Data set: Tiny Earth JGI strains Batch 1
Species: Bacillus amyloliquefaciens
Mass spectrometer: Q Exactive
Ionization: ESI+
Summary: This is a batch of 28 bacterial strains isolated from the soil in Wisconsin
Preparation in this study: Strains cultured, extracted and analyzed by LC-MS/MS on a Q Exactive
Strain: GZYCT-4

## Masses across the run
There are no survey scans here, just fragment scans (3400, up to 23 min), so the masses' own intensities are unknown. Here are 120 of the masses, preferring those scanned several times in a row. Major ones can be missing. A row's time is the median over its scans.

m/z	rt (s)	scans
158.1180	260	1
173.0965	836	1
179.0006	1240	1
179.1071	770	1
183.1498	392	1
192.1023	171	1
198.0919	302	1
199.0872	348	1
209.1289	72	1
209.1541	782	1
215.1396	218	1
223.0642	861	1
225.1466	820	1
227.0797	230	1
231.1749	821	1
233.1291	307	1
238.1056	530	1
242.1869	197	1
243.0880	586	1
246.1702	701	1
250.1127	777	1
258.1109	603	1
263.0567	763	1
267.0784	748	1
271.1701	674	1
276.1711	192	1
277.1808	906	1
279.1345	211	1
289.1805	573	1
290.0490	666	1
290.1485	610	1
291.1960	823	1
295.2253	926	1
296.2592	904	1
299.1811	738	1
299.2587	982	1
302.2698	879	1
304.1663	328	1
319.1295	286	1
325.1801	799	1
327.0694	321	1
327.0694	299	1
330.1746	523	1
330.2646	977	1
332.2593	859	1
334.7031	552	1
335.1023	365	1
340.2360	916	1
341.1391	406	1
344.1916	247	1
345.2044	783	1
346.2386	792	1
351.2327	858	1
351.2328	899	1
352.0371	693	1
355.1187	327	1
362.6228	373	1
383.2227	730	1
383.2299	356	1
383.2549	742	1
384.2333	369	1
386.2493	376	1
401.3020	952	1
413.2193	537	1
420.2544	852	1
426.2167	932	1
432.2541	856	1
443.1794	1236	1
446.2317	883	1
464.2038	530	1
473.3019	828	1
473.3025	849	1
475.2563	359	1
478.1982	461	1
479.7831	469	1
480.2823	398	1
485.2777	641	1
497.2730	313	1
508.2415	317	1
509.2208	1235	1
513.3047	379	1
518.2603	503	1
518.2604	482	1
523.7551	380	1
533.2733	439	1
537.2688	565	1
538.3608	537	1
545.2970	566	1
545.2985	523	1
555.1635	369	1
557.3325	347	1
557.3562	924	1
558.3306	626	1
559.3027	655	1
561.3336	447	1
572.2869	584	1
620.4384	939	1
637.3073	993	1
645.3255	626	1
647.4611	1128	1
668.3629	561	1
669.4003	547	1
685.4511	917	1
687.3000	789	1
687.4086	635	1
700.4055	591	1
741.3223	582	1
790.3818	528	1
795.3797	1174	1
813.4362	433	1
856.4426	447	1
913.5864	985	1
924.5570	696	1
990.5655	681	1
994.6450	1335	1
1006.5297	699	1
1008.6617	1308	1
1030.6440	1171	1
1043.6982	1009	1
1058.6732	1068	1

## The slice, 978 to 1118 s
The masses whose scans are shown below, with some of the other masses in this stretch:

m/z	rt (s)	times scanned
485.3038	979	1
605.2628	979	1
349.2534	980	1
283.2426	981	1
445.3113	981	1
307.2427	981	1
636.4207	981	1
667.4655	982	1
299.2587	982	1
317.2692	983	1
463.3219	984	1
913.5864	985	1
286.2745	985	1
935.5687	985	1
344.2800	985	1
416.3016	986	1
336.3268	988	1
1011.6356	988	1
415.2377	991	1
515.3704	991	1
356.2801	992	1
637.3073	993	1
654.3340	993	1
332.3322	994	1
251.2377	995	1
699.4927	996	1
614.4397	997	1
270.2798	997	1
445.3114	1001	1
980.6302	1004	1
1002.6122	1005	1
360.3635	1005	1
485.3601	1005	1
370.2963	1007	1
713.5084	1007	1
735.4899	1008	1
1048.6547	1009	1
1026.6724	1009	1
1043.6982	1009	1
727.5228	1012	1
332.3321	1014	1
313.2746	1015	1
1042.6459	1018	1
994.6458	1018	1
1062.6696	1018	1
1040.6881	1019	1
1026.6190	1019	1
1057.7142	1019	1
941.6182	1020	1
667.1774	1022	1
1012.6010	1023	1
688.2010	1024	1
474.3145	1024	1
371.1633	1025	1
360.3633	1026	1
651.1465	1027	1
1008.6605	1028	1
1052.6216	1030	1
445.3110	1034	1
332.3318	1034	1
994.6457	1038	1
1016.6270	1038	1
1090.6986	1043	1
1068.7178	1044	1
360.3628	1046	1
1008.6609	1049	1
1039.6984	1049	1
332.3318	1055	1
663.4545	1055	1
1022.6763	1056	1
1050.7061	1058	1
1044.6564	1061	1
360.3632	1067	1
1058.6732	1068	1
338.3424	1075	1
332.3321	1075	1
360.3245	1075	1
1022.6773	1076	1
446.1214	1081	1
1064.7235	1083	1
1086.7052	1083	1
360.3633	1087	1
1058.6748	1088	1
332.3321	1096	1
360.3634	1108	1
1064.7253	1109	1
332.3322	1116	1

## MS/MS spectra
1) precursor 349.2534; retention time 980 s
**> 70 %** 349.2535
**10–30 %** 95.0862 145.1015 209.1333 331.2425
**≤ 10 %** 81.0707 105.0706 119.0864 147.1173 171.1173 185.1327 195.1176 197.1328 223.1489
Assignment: Ion formula probably C25H33O+. (p = 0.89).
Peak assignments: 81.0707: C6H9+ | 95.0862: C7H11+ | 105.0706: C8H9+ | 119.0864: C9H11+ | 145.1015: C11H13+ | 147.1173: C11H15+ | 171.1173: C13H15+ | 185.1327: C14H17+ | 195.1176: C15H15+ | 197.1328: C15H17+ | 209.1333: C16H17+ | 223.1489: C17H19+ | 331.2425: C25H31+ (H2O lost) | 349.2535: C25H33O+ (precursor)

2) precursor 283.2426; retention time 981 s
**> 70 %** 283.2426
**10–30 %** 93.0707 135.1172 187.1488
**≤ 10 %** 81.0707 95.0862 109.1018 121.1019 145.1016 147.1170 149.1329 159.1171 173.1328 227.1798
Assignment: Ion formula C21H31+; adduct and structure open. (p = 1.00).
Peak assignments: 81.0707: C6H9+ | 93.0707: C7H9+ | 95.0862: C7H11+ | 109.1018: C8H13+ | 121.1019: C9H13+ | 135.1172: C10H15+ | 145.1016: C11H13+ | 147.1170: C11H15+ | 149.1329: C11H17+ | 159.1171: C12H15+ | 173.1328: C13H17+ | 187.1488: C14H19+ (C7H12 lost) | 227.1798: C17H23+ (C4H8 lost) | 283.2426: C21H31+ (precursor)

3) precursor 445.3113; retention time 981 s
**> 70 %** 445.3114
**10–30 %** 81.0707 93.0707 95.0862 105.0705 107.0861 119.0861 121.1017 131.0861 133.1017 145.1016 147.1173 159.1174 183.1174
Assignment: Ion formula probably C31H41O2+. (p = 0.55).
Peak assignments: 81.0707: C6H9+ | 93.0707: C7H9+ | 95.0862: C7H11+ | 105.0705: C8H9+ | 107.0861: C8H11+ | 119.0861: C9H11+ | 121.1017: C9H13+ | 131.0861: C10H11+ | 133.1017: C10H13+ | 145.1016: C11H13+ | 147.1173: C11H15+ | 159.1174: C12H15+ | 183.1174: C14H15+ | 445.3114: C31H41O2+ (precursor)

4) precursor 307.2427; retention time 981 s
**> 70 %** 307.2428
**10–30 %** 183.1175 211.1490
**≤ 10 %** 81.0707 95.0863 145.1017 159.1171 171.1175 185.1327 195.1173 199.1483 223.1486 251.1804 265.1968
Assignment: Ion formula C23H31+; adduct and structure open. (p = 0.96).
Peak assignments: 81.0707: C6H9+ | 95.0863: C7H11+ | 145.1017: C11H13+ | 159.1171: C12H15+ | 171.1175: C13H15+ | 183.1175: C14H15+ | 185.1327: C14H17+ | 195.1173: C15H15+ | 199.1483: C15H19+ | 211.1490: C16H19+ (C7H12 lost) | 223.1486: C17H19+ (C6H12 lost) | 251.1804: C19H23+ (C4H8 lost) | 265.1968: C20H25+ (C3H6 lost) | 307.2428: C23H31+ (precursor)

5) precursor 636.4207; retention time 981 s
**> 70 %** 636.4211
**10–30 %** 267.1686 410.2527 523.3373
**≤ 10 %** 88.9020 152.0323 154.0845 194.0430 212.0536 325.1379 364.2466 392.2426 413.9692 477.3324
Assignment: Likely formula C32H59N3O8 ([M+Na]+, ion C32H59N3NaO8+). (p = 0.98).
Peak assignments: 152.0323: C5H7NNaO3+ | 154.0845: C6H13NNaO2+ | 194.0430: C7H9NNaO4+ | 267.1686: C12H24N2NaO3+ | 325.1379: C13H22N2NaO6+ | 392.2426: C20H35NNaO5+ | 410.2527: C20H37NNaO6+ | 477.3324: C25H46N2NaO5+ | 523.3373: C26H48N2NaO7+ | 636.4211: C32H59N3NaO8+ (precursor)

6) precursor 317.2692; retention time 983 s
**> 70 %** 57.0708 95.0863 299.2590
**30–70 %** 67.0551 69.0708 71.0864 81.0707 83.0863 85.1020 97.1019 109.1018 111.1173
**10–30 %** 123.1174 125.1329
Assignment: [M+H]+ of MG 15:0, C18H36O4. (p = 0.92).
Peak assignments: 57.0708: C4H9+ | 67.0551: C5H7+ | 69.0708: C5H9+ | 71.0864: C5H11+ | 81.0707: C6H9+ | 83.0863: C6H11+ | 85.1020: C6H13+ | 95.0863: C7H11+ | 97.1019: C7H13+ | 109.1018: C8H13+ | 111.1173: C8H15+ | 123.1174: C9H15+ | 125.1329: C9H17+ | 299.2590: C18H35O3+ (H2O lost)

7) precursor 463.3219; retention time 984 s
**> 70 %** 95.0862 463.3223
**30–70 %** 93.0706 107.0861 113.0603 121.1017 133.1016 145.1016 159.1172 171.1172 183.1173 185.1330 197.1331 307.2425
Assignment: Ion formula probably C31H43O3+. (p = 0.81).
Peak assignments: 93.0706: C7H9+ | 95.0862: C7H11+ | 107.0861: C8H11+ | 113.0603: C6H9O2+ | 121.1017: C9H13+ | 133.1016: C10H13+ | 145.1016: C11H13+ | 159.1172: C12H15+ | 171.1172: C13H15+ | 183.1173: C14H15+ | 185.1330: C14H17+ | 197.1331: C15H17+ | 307.2425: C23H31+ | 463.3223: C31H43O3+ (precursor)

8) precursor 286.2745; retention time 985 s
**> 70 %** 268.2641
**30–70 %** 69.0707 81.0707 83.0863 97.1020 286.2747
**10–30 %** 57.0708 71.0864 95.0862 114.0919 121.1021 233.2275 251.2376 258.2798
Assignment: Ion formula C17H36NO2+; adduct and structure open. (p = 0.99).
Peak assignments: 57.0708: C4H9+ | 69.0707: C5H9+ | 71.0864: C5H11+ | 81.0707: C6H9+ | 83.0863: C6H11+ | 95.0862: C7H11+ | 97.1020: C7H13+ | 121.1021: C9H13+ | 233.2275: C17H29+ (2 H2O + NH3 lost) | 251.2376: C17H31O+ (H2O + NH3 lost) | 258.2798: C16H36NO+ (CO lost) | 268.2641: C17H34NO+ (H2O lost) | 286.2747: C17H36NO2+ (precursor)

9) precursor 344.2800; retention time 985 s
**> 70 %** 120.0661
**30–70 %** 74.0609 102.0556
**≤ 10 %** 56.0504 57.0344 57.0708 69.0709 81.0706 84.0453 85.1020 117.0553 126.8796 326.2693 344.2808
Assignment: Ion formula C19H38NO4+; adduct and structure open. (p = 1.00). Class: Carboxylic acids and derivatives.
Peak assignments: 56.0504: C3H6N+ | 74.0609: C3H8NO+ | 102.0556: C4H8NO2+ | 120.0661: C4H10NO3+ | 344.2808: C19H38NO4+ (precursor)

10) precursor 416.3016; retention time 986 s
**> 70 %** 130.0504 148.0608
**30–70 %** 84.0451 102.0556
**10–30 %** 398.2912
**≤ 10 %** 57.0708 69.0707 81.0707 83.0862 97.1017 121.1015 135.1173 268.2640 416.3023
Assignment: Likely formula C22H41NO6 ([M+H]+, ion C22H42NO6+). (p = 1.00).
Peak assignments: 69.0707: C5H9+ | 81.0707: C6H9+ | 83.0862: C6H11+ | 84.0451: C4H6NO+ | 102.0556: C4H8NO2+ | 130.0504: C5H8NO3+ | 148.0608: C5H10NO4+ | 398.2912: C22H40NO5+ (H2O lost) | 416.3023: C22H42NO6+ (precursor)
Candidates for C22H41NO6 [M+H]+, with the chance of each: CCCCCCCCCCCCCCC(O)CC(=O)NC(CCC(=O)O)C(=O)O (in silico), p=0.19 | something else, p=0.81

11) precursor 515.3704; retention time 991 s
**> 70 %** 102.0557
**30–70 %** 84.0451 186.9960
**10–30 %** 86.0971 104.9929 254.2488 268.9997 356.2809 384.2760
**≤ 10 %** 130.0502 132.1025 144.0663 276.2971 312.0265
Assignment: Likely formula C27H50N2O7 ([M+H]+, ion C27H51N2O7+). (p = 0.97). Class: Carboxylic acids and derivatives.
Peak assignments: 84.0451: C4H6NO+ | 86.0971: C5H12N+ | 102.0557: C4H8NO2+ | 254.2488: C16H32NO+ | 356.2809: C20H38NO4+ | 384.2760: C21H38NO5+
Candidates for C27H50N2O7 [M+H]+, with the chance of each: CCCCCCCCCCCCCC(O)CC(=O)NC(CCC(=O)O)C(=O)NC(CC(C)C)C(=O)O (in silico), p=0.06 | CCCCCCCCCCCCCC(O)CC(=O)NC(CCC(=O)O)C(=O)NC(C(=O)O)C(C)CC (in silico), p=0.05 | something else, p=0.89

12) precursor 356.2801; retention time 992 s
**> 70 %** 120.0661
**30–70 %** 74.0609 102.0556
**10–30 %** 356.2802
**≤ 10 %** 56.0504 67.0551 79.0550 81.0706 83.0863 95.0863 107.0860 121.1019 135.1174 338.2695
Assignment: [M+H]+ of FA 16:1 amide of threonine, C20H37NO4; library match, given at the level the spectrum supports. The isomer FA 16:1 amide of homoserine fits about as well. Class: N-acyl amide.
Peak assignments: 56.0504: C3H6N+ | 67.0551: C5H7+ | 74.0609: C3H8NO+ | 79.0550: C6H7+ | 81.0706: C6H9+ | 83.0863: C6H11+ | 95.0863: C7H11+ | 102.0556: C4H8NO2+ | 120.0661: C4H10NO3+ | 121.1019: C9H13+ | 135.1174: C10H15+ | 338.2695: C20H36NO3+ (H2O lost) | 356.2802: C20H38NO4+ (precursor)

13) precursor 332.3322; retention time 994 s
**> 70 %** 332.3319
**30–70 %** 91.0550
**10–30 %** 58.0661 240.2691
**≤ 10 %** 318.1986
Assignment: Benzyl-dimethyl-tetradecylammonium, CCCCCCCCCCCCCC[N+](C)(C)Cc1ccccc1 or a close isomer (C23H42N, [M]+). (p = 0.97). Class: Benzene and substituted derivatives.
Peak assignments: 58.0661: C3H8N+ | 91.0550: C7H7+ | 240.2691: C16H34N+ (C7H8 lost) | 332.3319: C23H42N+ (precursor)

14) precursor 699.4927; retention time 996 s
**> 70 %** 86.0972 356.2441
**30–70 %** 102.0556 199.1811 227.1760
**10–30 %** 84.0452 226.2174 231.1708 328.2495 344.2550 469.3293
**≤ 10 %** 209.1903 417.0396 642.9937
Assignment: Likely formula C36H66N4O9 ([M+H]+, ion C36H67N4O9+). (p = 0.99). Class: Carboxylic acids and derivatives.
Peak assignments: 84.0452: C4H6NO+ | 86.0972: C5H12N+ | 102.0556: C4H8NO2+ | 199.1811: C11H23N2O+ | 226.2174: C14H28NO+ | 227.1760: C12H23N2O2+ | 231.1708: C11H23N2O3+ | 328.2495: C18H34NO4+ | 344.2550: C17H34N3O4+ | 356.2441: C19H34NO5+ | 469.3293: C25H45N2O6+
Candidates for C36H66N4O9 [M+H]+, with the chance of each: CCC(C)CCCCCCCC(O)CC(=O)NC(CCC(=O)O)C(=O)NC(CC(C)C)C(=O)NC(CC(C)C)C(=O)NC(C(=O)O)C(C)C (in silico), p=0.10 | CCCCCCCCCCCC(O)CC(=O)NC(CCC(=O)O)C(=O)NC(CC(C)C)C(=O)NC(CC(C)C)C(=O)NC(C(=O)O)C(C)C (in silico), p=0.07 | something else, p=0.83

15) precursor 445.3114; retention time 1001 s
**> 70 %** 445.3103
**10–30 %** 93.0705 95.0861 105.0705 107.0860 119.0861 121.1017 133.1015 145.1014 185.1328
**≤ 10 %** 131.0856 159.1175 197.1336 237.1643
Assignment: Ion formula probably C31H41O2+. (p = 0.55).
Peak assignments: 93.0705: C7H9+ | 95.0861: C7H11+ | 105.0705: C8H9+ | 107.0860: C8H11+ | 119.0861: C9H11+ | 121.1017: C9H13+ | 131.0856: C10H11+ | 133.1015: C10H13+ | 145.1014: C11H13+ | 159.1175: C12H15+ | 185.1328: C14H17+ | 197.1336: C15H17+ | 237.1643: C18H21+ | 445.3103: C31H41O2+ (precursor)

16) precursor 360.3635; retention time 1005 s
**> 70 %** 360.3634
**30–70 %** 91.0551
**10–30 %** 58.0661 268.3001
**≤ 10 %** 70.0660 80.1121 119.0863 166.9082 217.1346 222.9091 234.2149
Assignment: Cetalkonium, CCCCCCCCCCCCCCCC[N+](C)(C)Cc1ccccc1 or a close isomer (C25H46N, [M]+). (p = 0.96). Class: Benzene and substituted derivatives.
Peak assignments: 58.0661: C3H8N+ | 70.0660: C4H8N+ | 91.0551: C7H7+ | 119.0863: C9H11+ | 268.3001: C18H38N+ (C7H8 lost) | 360.3634: C25H46N+ (precursor)

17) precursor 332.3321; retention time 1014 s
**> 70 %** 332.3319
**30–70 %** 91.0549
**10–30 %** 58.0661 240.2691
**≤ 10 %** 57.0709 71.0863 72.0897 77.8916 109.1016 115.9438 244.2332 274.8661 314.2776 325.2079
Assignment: Benzyl-dimethyl-tetradecylammonium, CCCCCCCCCCCCCC[N+](C)(C)Cc1ccccc1 or a close isomer (C23H42N, [M]+). (p = 0.95). Class: Benzene and substituted derivatives.
Peak assignments: 58.0661: C3H8N+ | 91.0549: C7H7+ | 240.2691: C16H34N+ (C7H8 lost) | 332.3319: C23H42N+ (precursor)

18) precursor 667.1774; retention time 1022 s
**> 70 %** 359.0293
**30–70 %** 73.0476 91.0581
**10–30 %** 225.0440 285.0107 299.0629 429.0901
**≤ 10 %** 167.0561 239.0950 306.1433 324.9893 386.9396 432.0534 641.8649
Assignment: Reads as siloxane background ion. (p = 0.95)

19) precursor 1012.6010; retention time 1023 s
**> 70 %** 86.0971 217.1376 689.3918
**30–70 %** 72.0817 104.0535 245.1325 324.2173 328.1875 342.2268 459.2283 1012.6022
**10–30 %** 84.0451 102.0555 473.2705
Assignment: Fragments with one fitting formula: 102.0555 C4H8NO2+, 86.0971 C5H12N+, 84.0451 C4H6NO+. Possible markers: 86.0971 (leucine or isoleucine immonium), 84.0451 (glutamate or glutamine fragment). No confident formula. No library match.

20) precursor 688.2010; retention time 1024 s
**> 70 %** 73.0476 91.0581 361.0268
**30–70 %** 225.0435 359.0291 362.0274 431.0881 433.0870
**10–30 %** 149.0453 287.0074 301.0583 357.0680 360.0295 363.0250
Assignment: Fragments with one fitting formula: 149.0453 C5H9O5+. No confident formula. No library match.

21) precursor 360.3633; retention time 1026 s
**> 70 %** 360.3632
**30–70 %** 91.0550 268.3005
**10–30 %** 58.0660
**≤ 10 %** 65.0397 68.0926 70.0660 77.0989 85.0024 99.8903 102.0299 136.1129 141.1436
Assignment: Cetalkonium, CCCCCCCCCCCCCCCC[N+](C)(C)Cc1ccccc1 or a close isomer (C25H46N, [M]+). (p = 0.97). Class: Benzene and substituted derivatives.
Peak assignments: 58.0660: C3H8N+ | 70.0660: C4H8N+ | 91.0550: C7H7+ | 268.3005: C18H38N+ (C7H8 lost) | 360.3632: C25H46N+ (precursor)

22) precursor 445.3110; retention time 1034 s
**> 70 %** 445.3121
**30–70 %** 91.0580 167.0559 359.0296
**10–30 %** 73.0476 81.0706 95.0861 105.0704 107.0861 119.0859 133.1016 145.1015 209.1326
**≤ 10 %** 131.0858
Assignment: Fragments with one fitting formula: 145.1015 C11H13+, 133.1016 C10H13+, 131.0858 C10H11+, 119.0859 C9H11+, 107.0861 C8H11+, 105.0704 C8H9+, 95.0861 C7H11+, 81.0706 C6H9+. No confident formula. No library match.

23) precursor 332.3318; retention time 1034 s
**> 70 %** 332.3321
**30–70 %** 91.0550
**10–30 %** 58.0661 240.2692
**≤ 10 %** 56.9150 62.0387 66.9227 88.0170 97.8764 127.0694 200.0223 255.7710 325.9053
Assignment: Benzyl-dimethyl-tetradecylammonium, CCCCCCCCCCCCCC[N+](C)(C)Cc1ccccc1 or a close isomer (C23H42N, [M]+). (p = 0.95). Class: Benzene and substituted derivatives.
Peak assignments: 58.0661: C3H8N+ | 91.0550: C7H7+ | 240.2692: C16H34N+ (C7H8 lost) | 332.3321: C23H42N+ (precursor)

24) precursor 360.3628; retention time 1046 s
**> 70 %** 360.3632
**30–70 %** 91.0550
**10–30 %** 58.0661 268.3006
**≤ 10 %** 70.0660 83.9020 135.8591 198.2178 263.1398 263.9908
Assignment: Cetalkonium, CCCCCCCCCCCCCCCC[N+](C)(C)Cc1ccccc1 or a close isomer (C25H46N, [M]+). (p = 0.97). Class: Benzene and substituted derivatives.
Peak assignments: 58.0661: C3H8N+ | 70.0660: C4H8N+ | 91.0550: C7H7+ | 268.3006: C18H38N+ (C7H8 lost) | 360.3632: C25H46N+ (precursor)

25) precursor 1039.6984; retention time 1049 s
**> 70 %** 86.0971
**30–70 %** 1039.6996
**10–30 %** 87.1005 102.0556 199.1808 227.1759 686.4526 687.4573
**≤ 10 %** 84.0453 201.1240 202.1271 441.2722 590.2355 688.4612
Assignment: Fragments with one fitting formula: 102.0556 C4H8NO2+, 86.0971 C5H12N+. Possible markers: 86.0971 (leucine or isoleucine immonium). No confident formula. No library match.

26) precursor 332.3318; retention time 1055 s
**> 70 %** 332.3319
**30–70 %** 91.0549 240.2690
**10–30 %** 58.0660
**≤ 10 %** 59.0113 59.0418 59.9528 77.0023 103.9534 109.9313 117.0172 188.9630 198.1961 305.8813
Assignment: Benzyl-dimethyl-tetradecylammonium, CCCCCCCCCCCCCC[N+](C)(C)Cc1ccccc1 or a close isomer (C23H42N, [M]+). (p = 0.95). Class: Benzene and substituted derivatives.
Peak assignments: 58.0660: C3H8N+ | 91.0549: C7H7+ | 240.2690: C16H34N+ (C7H8 lost) | 332.3319: C23H42N+ (precursor)

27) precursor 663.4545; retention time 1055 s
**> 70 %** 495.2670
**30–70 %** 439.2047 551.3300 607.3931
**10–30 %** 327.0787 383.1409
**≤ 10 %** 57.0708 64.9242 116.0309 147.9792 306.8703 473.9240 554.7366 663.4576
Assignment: Neutral formula C42H63O4P ([M+H]+); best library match Tris(2,4-di-tert-butylphenyl)phosphate, SMILES CC(C)(C)c1ccc(OP(=O)(Oc2ccc(C(C)(C)C)cc2C(C)(C)C)Oc2ccc(C(C)(C)C)cc2C(C)(C)C)c(C(C)(C)C)c1.
Peak assignments: 439.2047: C26H32O4P+ | 495.2670: C30H40O4P+ | 551.3300: C34H48O4P+ | 607.3931: C38H56O4P+ (C4H8 lost) | 663.4576: C42H64O4P+ (precursor)

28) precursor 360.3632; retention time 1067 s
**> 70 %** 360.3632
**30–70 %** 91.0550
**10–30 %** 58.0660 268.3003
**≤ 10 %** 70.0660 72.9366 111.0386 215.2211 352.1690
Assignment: Cetalkonium, CCCCCCCCCCCCCCCC[N+](C)(C)Cc1ccccc1 or a close isomer (C25H46N, [M]+). (p = 0.97). Class: Benzene and substituted derivatives.
Peak assignments: 58.0660: C3H8N+ | 70.0660: C4H8N+ | 91.0550: C7H7+ | 268.3003: C18H38N+ (C7H8 lost) | 360.3632: C25H46N+ (precursor)

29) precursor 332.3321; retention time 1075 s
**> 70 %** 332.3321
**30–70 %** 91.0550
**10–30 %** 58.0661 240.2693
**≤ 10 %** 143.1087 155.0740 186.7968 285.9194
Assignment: Benzyl-dimethyl-tetradecylammonium, CCCCCCCCCCCCCC[N+](C)(C)Cc1ccccc1 or a close isomer (C23H42N, [M]+). (p = 0.97). Class: Benzene and substituted derivatives.
Peak assignments: 58.0661: C3H8N+ | 91.0550: C7H7+ | 240.2693: C16H34N+ (C7H8 lost) | 332.3321: C23H42N+ (precursor)

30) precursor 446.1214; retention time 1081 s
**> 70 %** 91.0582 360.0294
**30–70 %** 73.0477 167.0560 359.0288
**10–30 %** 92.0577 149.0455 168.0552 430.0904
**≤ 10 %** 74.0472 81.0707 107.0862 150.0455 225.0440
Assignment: Reads as siloxane background ion. (p = 0.95)

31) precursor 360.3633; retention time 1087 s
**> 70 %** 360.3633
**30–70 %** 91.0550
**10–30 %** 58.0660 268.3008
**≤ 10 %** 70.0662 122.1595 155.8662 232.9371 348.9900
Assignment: Cetalkonium, CCCCCCCCCCCCCCCC[N+](C)(C)Cc1ccccc1 or a close isomer (C25H46N, [M]+). (p = 0.97). Class: Benzene and substituted derivatives.
Peak assignments: 58.0660: C3H8N+ | 70.0662: C4H8N+ | 91.0550: C7H7+ | 268.3008: C18H38N+ (C7H8 lost) | 360.3633: C25H46N+ (precursor)

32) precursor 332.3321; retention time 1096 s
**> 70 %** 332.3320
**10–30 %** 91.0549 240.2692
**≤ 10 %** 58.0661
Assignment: Benzyl-dimethyl-tetradecylammonium, CCCCCCCCCCCCCC[N+](C)(C)Cc1ccccc1 or a close isomer (C23H42N, [M]+). (p = 0.97). Class: Benzene and substituted derivatives.
Peak assignments: 58.0661: C3H8N+ | 91.0549: C7H7+ | 240.2692: C16H34N+ (C7H8 lost) | 332.3320: C23H42N+ (precursor)

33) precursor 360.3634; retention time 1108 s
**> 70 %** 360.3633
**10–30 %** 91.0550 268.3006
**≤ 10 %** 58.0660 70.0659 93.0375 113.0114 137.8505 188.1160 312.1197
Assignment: Cetalkonium, CCCCCCCCCCCCCCCC[N+](C)(C)Cc1ccccc1 or a close isomer (C25H46N, [M]+). (p = 0.95). Class: Benzene and substituted derivatives.
Peak assignments: 58.0660: C3H8N+ | 70.0659: C4H8N+ | 91.0550: C7H7+ | 268.3006: C18H38N+ (C7H8 lost) | 360.3633: C25H46N+ (precursor)

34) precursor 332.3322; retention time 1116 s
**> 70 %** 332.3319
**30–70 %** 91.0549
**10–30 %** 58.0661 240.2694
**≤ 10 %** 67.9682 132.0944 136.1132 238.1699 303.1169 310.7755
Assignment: Benzyl-dimethyl-tetradecylammonium, CCCCCCCCCCCCCC[N+](C)(C)Cc1ccccc1 or a close isomer (C23H42N, [M]+). (p = 0.96). Class: Benzene and substituted derivatives.
Peak assignments: 58.0661: C3H8N+ | 91.0549: C7H7+ | 240.2694: C16H34N+ (C7H8 lost) | 332.3319: C23H42N+ (precursor)

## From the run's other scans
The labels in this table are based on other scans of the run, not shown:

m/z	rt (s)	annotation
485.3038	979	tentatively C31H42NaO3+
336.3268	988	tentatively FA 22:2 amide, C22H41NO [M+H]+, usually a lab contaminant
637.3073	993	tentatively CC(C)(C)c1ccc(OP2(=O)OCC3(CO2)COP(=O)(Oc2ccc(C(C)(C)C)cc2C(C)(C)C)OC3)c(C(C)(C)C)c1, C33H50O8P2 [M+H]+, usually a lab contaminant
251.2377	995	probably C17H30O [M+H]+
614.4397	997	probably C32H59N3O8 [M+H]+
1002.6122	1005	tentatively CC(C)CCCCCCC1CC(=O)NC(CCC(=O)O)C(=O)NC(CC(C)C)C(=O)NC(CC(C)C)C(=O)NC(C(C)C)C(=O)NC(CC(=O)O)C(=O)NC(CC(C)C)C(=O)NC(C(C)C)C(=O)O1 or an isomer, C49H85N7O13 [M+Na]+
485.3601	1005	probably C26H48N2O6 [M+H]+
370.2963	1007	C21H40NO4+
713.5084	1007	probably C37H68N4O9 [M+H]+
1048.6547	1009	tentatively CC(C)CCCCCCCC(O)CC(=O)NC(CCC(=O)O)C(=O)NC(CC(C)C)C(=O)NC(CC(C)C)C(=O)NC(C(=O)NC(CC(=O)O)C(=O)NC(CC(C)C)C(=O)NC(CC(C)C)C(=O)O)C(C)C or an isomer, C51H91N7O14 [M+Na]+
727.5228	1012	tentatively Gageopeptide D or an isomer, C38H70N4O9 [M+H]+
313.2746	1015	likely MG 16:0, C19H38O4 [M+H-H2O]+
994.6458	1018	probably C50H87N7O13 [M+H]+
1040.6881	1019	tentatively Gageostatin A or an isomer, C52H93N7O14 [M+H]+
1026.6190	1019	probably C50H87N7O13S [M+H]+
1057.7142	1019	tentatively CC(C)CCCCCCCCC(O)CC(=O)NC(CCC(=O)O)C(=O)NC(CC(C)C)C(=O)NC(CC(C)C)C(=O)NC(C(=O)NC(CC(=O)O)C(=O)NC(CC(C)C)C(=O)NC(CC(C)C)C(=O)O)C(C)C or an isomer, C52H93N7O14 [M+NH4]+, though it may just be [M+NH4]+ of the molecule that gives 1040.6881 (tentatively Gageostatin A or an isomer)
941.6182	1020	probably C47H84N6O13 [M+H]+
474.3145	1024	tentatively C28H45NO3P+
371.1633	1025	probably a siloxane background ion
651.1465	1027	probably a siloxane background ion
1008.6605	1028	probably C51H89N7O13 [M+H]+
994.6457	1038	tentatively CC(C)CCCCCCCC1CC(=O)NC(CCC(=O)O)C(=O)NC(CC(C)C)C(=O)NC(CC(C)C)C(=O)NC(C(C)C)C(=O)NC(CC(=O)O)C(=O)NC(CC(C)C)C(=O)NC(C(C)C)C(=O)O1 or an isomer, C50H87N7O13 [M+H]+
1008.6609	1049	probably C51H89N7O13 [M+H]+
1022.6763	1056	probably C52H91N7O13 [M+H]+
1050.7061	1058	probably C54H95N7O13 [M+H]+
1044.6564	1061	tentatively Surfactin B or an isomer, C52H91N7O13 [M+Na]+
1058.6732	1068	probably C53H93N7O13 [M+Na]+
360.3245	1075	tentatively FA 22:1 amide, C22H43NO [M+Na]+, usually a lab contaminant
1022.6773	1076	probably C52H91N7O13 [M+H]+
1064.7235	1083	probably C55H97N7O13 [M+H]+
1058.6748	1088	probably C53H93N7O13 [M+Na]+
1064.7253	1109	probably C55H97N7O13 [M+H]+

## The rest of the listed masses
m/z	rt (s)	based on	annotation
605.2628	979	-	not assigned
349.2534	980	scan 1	tentatively C25H33O+
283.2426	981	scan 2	C21H31+
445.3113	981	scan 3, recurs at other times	tentatively C31H41O2+ (perhaps background, or a peak's tail)
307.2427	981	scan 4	C23H31+
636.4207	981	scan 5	probably C32H59N3O8 [M+Na]+
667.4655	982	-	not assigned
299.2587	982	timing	probably [M+H-H2O]+ of the molecule that gives 317.2692 (MG 15:0)
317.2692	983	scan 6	MG 15:0, C18H36O4 [M+H]+
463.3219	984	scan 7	tentatively C31H43O3+
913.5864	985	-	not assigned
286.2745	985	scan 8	C17H36NO2+
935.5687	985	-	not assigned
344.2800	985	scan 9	C19H38NO4+
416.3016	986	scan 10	probably C22H41NO6 [M+H]+
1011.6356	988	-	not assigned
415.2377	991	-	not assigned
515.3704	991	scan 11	probably C27H50N2O7 [M+H]+
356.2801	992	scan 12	putatively FA 16:1 amide of threonine or an isomer, C20H37NO4 [M+H]+
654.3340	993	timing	probably [M+NH4]+ of the molecule that gives 637.3073 (C33H50O8P2), usually a lab contaminant
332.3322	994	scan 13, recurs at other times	Benzyl-dimethyl-tetradecylammonium or an isomer, C23H42N [M]+, usually a lab contaminant (perhaps background, or a peak's tail)
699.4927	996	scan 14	probably C36H66N4O9 [M+H]+
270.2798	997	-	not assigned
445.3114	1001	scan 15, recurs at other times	tentatively C31H41O2+ (perhaps background, or a peak's tail)
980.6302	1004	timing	probably [M+H]+ of the molecule that gives 1002.6122 (C49H85N7O13)
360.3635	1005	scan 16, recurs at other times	Cetalkonium or an isomer, C25H46N [M]+, usually a lab contaminant (perhaps background, or a peak's tail)
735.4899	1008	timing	probably [M+Na]+ of the molecule that gives 713.5084 (C37H68N4O9)
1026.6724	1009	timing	probably [M+H]+ of the molecule that gives 1048.6547 (C51H91N7O14)
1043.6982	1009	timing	probably [M+NH4]+ of the molecule that gives 1048.6547 (C51H91N7O14)
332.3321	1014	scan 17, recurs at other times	Benzyl-dimethyl-tetradecylammonium or an isomer, C23H42N [M]+, usually a lab contaminant (perhaps background, or a peak's tail)
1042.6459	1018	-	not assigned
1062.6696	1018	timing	probably [M+Na]+ of the molecule that gives 1040.6881 (tentatively Gageostatin A or an isomer)
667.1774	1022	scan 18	probably a siloxane background ion
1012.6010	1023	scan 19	not assigned
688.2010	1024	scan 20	not assigned
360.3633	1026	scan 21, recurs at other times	Cetalkonium or an isomer, C25H46N [M]+, usually a lab contaminant (perhaps background, or a peak's tail)
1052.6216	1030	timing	probably [M+2Na-H]+ of the molecule that gives 1008.6605 (C51H89N7O13)
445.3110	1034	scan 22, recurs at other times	not assigned (perhaps background, or a peak's tail)
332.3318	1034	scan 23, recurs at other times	Benzyl-dimethyl-tetradecylammonium or an isomer, C23H42N [M]+, usually a lab contaminant (perhaps background, or a peak's tail)
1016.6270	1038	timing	probably [M+Na]+ of the molecule that gives 994.6457 (C50H87N7O13)
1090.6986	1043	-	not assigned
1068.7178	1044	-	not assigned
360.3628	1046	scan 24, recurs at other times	Cetalkonium or an isomer, C25H46N [M]+, usually a lab contaminant (perhaps background, or a peak's tail)
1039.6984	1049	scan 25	not assigned
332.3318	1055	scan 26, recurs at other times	Benzyl-dimethyl-tetradecylammonium or an isomer, C23H42N [M]+, usually a lab contaminant (perhaps background, or a peak's tail)
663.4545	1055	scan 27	putatively Tris(2,4-di-tert-butylphenyl)phosphate, C42H63O4P [M+H]+, usually a lab contaminant
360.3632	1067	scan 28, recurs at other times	Cetalkonium or an isomer, C25H46N [M]+, usually a lab contaminant (perhaps background, or a peak's tail)
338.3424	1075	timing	probably [M+H]+ of the molecule that gives 360.3245 (tentatively FA 22:1 amide), usually a lab contaminant
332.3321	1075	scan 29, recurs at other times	Benzyl-dimethyl-tetradecylammonium or an isomer, C23H42N [M]+, usually a lab contaminant (perhaps background, or a peak's tail)
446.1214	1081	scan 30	probably a siloxane background ion
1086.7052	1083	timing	probably [M+Na]+ of the molecule that gives 1064.7235 (C55H97N7O13)
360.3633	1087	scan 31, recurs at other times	Cetalkonium or an isomer, C25H46N [M]+, usually a lab contaminant (perhaps background, or a peak's tail)
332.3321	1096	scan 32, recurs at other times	Benzyl-dimethyl-tetradecylammonium or an isomer, C23H42N [M]+, usually a lab contaminant (perhaps background, or a peak's tail)
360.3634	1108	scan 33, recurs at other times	Cetalkonium or an isomer, C25H46N [M]+, usually a lab contaminant (perhaps background, or a peak's tail)
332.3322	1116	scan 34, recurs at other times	Benzyl-dimethyl-tetradecylammonium or an isomer, C23H42N [M]+, usually a lab contaminant (perhaps background, or a peak's tail)

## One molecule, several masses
- At 983 s, 2 masses probably come from one molecule, MG 15:0 (C18H36O4): 317.2692 [M+H]+ and 299.2587 [M+H-H2O]+.
- At 993 s, 2 masses probably come from one molecule, tentatively CC(C)(C)c1ccc(OP2(=O)OCC3(CO2)COP(=O)(Oc2ccc(C(C)(C)C)cc2C(C)(C)C)OC3)c(C(C)(C)C)c1 (C33H50O8P2), usually a lab contaminant: 637.3073 [M+H]+ and 654.3340 [M+NH4]+.
- At 1005 s, 2 masses probably come from one molecule, tentatively CC(C)CCCCCCC1CC(=O)NC(CCC(=O)O)C(=O)NC(CC(C)C)C(=O)NC(CC(C)C)C(=O)NC(C(C)C)C(=O)NC(CC(=O)O)C(=O)NC(CC(C)C)C(=O)NC(C(C)C)C(=O)O1 or an isomer (C49H85N7O13): 1002.6122 [M+Na]+ and 980.6302 [M+H]+.
- At 1007 s, 2 masses probably come from one molecule, C37H68N4O9: 713.5084 [M+H]+ and 735.4899 [M+Na]+.
- At 1009 s, 3 masses probably come from one molecule, tentatively CC(C)CCCCCCCC(O)CC(=O)NC(CCC(=O)O)C(=O)NC(CC(C)C)C(=O)NC(CC(C)C)C(=O)NC(C(=O)NC(CC(=O)O)C(=O)NC(CC(C)C)C(=O)NC(CC(C)C)C(=O)O)C(C)C or an isomer (C51H91N7O14): 1048.6547 [M+Na]+, 1026.6724 [M+H]+ and 1043.6982 [M+NH4]+.
- At 1019 s, 2 masses probably come from one molecule, tentatively Gageostatin A or an isomer (C52H93N7O14): 1040.6881 [M+H]+ and 1062.6696 [M+Na]+.
- At 1028 s, 2 masses probably come from one molecule, C51H89N7O13: 1008.6605 [M+H]+ and 1052.6216 [M+2Na-H]+.
- At 1038 s, 2 masses probably come from one molecule, tentatively CC(C)CCCCCCCC1CC(=O)NC(CCC(=O)O)C(=O)NC(CC(C)C)C(=O)NC(CC(C)C)C(=O)NC(C(C)C)C(=O)NC(CC(=O)O)C(=O)NC(CC(C)C)C(=O)NC(C(C)C)C(=O)O1 or an isomer (C50H87N7O13): 994.6457 [M+H]+ and 1016.6270 [M+Na]+.
- At 1075 s, 2 masses probably come from one molecule, tentatively FA 22:1 amide (C22H43NO), usually a lab contaminant: 360.3245 [M+Na]+ and 338.3424 [M+H]+.
- At 1083 s, 2 masses probably come from one molecule, C55H97N7O13: 1064.7235 [M+H]+ and 1086.7052 [M+Na]+.